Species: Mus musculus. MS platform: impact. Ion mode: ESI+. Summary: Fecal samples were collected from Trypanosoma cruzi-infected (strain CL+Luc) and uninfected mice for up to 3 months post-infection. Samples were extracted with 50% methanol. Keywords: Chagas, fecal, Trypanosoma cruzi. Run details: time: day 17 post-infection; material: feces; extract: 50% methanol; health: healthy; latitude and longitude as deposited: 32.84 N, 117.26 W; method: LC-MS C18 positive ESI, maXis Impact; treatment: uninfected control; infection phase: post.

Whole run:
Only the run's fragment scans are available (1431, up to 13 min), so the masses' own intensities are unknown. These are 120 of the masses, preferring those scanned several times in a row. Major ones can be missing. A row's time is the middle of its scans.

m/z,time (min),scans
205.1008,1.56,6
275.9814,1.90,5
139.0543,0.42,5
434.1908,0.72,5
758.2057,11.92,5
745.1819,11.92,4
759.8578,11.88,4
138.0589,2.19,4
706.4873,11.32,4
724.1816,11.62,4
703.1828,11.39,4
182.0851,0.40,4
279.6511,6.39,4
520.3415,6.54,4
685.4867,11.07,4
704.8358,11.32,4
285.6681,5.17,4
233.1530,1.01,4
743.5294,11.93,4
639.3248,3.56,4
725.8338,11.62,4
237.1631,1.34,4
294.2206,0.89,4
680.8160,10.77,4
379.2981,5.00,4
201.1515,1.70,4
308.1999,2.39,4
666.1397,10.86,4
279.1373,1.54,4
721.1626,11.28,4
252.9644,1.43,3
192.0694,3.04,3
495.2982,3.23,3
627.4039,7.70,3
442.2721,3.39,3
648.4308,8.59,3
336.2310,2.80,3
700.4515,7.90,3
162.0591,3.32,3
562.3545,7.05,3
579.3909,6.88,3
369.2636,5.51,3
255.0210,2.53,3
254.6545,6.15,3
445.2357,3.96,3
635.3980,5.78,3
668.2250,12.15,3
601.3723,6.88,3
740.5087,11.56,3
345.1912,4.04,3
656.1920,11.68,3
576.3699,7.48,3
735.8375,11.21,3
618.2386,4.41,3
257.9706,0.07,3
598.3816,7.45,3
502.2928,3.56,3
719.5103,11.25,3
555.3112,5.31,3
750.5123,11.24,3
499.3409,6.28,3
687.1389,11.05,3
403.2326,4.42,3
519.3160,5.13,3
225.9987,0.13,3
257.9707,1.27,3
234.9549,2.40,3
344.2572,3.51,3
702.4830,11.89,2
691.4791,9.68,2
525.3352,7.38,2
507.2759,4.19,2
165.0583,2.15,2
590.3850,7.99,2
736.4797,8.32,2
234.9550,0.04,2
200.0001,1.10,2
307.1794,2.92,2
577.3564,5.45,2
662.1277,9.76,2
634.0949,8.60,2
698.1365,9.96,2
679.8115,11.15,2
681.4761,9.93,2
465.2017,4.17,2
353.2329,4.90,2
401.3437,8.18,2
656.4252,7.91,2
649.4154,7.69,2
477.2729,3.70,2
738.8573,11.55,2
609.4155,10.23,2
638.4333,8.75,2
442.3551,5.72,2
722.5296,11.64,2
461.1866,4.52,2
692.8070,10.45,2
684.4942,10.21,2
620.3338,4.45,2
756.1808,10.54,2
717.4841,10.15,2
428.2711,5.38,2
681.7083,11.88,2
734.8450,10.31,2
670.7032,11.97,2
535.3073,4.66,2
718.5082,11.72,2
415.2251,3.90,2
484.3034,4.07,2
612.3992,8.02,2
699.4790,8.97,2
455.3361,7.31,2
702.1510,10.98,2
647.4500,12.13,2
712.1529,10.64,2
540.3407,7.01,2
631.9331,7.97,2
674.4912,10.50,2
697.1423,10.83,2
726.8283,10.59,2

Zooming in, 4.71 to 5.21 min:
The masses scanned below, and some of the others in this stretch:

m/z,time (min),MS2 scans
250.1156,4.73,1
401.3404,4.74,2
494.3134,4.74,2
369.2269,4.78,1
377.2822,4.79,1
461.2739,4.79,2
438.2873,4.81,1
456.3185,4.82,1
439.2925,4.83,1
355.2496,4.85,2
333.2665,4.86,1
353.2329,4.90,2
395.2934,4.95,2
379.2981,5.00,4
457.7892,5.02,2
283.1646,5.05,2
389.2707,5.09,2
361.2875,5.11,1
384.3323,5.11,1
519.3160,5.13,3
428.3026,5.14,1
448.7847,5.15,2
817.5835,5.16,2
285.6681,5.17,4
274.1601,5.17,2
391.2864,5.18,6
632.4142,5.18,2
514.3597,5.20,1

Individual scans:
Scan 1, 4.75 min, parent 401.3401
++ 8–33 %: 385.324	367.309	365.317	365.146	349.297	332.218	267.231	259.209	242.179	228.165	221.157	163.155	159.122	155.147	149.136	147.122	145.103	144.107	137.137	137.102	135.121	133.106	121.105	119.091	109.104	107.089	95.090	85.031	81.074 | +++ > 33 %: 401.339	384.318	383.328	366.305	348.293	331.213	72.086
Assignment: Ion formula C22H45N2O4+; adduct and structure open. This scan alone may not settle the call.

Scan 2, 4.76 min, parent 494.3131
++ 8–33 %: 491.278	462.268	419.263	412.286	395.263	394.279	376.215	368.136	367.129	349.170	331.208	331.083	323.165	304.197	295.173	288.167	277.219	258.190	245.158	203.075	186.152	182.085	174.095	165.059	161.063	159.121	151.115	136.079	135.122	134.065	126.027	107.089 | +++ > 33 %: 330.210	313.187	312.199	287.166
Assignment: Best ion formula, uncertain: C27H44NO7+. This spectrum alone may not be enough to confirm it.

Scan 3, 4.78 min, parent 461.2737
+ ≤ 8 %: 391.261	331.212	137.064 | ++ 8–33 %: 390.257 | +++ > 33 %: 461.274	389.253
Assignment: Ion C21H42NaO9+, likely [M+Na]+ of C21H42O9; structure open. (p = 0.78).
Possible structures for C21H42O9 [M+Na]+ (probability): CC(O)COC(C)COC(C)COC(C)COC(C)COC(C)COCCC(=O)O, p=24%; CC(O)COC(C)COC(C)COC(C)COC(C)COC(C)COC(C)C(=O)O (in silico), p=11%; other, p=65%

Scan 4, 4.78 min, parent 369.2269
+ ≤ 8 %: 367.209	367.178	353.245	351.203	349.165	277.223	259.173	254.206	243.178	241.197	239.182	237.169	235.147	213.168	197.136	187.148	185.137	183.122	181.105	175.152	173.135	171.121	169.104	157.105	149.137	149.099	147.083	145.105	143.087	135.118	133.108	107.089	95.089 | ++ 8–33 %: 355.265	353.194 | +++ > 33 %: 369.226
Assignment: Ion formula C18H34NaO6+; adduct and structure open. This ion alone may not settle the call.

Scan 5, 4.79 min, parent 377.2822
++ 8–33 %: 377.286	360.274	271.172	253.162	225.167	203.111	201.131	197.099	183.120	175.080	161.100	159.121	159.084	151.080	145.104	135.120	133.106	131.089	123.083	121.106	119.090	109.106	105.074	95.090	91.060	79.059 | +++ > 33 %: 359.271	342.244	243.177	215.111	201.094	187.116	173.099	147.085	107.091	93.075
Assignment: Best ion formula, uncertain: C22H37N2O3+. This scan alone may not settle the call. Much of the strong signal is not assigned to this ion.

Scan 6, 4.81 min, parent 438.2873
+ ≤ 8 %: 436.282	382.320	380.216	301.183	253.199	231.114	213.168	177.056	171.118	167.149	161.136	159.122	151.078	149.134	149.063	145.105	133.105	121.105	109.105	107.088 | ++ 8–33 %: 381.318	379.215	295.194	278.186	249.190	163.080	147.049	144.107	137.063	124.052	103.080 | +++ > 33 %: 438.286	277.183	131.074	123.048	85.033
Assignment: Best ion formula, uncertain: C24H40NO6+. This scan alone may not settle the call.

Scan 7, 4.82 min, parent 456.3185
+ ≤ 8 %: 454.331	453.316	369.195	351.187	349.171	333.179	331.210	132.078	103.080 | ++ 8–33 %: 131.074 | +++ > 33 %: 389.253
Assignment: Appears at about the same time as scan 3, and together they fit one molecule, C21H42O9, as [M+Na]+ there and [M+NH4]+ here. The ion is then C21H46NO9+.

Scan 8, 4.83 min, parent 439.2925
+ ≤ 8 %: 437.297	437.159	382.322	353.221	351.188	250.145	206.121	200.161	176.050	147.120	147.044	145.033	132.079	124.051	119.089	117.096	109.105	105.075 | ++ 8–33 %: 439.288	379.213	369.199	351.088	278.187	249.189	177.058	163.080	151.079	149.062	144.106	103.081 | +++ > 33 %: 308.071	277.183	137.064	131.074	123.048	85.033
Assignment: Comes out with scan 3, and together they fit one molecule, C21H42O9, as [M+Na]+ there and [M+H]+ here. That would make the ion C21H43O9+.

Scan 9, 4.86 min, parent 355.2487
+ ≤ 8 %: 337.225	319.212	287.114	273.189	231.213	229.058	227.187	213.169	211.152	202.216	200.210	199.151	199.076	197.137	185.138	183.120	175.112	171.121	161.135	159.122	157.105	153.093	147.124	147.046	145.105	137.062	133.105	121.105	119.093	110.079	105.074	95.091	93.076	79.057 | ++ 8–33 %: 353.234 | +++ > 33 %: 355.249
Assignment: Ion formula C20H35O5+; adduct and structure open. This scan alone may not settle the call.

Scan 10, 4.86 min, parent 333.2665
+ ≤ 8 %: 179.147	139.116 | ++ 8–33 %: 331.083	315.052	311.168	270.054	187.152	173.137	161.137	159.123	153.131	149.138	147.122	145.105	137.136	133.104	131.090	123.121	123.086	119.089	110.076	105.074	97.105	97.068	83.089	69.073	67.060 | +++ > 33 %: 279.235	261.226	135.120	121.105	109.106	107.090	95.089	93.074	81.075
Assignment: Losses from the precursor: 3 H2O to 279.235.

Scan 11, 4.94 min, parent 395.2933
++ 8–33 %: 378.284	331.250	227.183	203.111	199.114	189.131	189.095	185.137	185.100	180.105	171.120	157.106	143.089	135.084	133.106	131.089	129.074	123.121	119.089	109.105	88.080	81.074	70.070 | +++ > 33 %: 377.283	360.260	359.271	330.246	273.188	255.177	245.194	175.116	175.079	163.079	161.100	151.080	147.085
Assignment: Best ion formula, uncertain: C22H39N2O4+. This scan alone may not settle the call. Much of the strong signal is not assigned to this ion.

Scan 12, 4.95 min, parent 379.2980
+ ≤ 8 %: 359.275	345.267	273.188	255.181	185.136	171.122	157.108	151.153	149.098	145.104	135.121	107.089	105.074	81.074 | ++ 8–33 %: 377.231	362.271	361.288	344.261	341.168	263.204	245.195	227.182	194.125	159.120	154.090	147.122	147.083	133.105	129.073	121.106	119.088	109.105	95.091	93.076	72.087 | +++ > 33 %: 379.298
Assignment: Best ion formula, uncertain: C22H39N2O3+.

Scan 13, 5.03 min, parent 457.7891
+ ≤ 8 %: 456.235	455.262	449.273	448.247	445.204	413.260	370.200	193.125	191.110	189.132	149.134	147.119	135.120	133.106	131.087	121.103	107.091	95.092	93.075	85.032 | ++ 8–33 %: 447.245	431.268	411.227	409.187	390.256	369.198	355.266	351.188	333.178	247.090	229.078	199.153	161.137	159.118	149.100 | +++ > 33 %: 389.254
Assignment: Unassigned.

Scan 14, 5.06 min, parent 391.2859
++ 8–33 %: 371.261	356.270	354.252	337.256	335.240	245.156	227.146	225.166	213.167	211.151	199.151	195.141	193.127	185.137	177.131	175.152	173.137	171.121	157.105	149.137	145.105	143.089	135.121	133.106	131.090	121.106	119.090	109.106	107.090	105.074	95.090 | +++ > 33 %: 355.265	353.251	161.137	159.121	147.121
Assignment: Ion formula C24H39O4+; adduct and structure open. This scan alone may not settle the call. Much of the strong signal is not assigned to this ion.

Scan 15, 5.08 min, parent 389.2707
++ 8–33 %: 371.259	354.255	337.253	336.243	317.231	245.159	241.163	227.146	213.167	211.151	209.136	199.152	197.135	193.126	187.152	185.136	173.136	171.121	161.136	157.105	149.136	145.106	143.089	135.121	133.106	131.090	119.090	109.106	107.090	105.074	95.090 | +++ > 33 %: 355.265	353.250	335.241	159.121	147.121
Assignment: Ion formula C24H37O4+; adduct and structure open. Much of the strong signal is not assigned to this ion.

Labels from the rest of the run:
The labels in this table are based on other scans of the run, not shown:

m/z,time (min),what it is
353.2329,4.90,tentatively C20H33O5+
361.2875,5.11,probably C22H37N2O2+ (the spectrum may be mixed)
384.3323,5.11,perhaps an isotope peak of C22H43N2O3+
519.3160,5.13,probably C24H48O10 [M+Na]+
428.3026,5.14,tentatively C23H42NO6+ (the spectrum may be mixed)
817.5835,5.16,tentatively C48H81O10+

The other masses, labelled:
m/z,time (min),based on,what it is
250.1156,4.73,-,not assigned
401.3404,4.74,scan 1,probably C22H45N2O4+
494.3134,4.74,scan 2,tentatively C27H44NO7+
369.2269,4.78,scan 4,probably C18H34NaO6+
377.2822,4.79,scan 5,tentatively C22H37N2O3+ (the spectrum may be mixed)
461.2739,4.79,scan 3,probably C21H42O9 [M+Na]+
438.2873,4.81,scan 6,tentatively C24H40NO6+
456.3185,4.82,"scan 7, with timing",probably [M+NH4]+ of the molecule that gives 461.2739 (C21H42O9)
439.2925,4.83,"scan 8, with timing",probably [M+H]+ of the molecule that gives 461.2739 (C21H42O9)
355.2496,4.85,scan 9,probably C20H35O5+
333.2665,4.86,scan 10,not assigned
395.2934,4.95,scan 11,tentatively C22H39N2O4+ (the spectrum may be mixed)
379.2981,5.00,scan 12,tentatively C22H39N2O3+
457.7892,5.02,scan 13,not assigned
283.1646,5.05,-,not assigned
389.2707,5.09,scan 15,probably C24H37O4+ (the spectrum may be mixed)
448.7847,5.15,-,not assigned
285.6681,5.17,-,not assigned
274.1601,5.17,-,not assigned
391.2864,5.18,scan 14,probably C24H39O4+ (the spectrum may be mixed)
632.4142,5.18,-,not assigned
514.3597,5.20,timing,probably [M+NH4]+ of the molecule that gives 519.3160 (C24H48O10)

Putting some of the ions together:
- At 4.79 min, 3 masses probably come from one molecule, C21H42O9: 461.2739 [M+Na]+, 439.2925 [M+H]+ and 456.3185 [M+NH4]+.
- At 5.13 min, 2 masses probably come from one molecule, C24H48O10: 519.3160 [M+Na]+ and 514.3597 [M+NH4]+.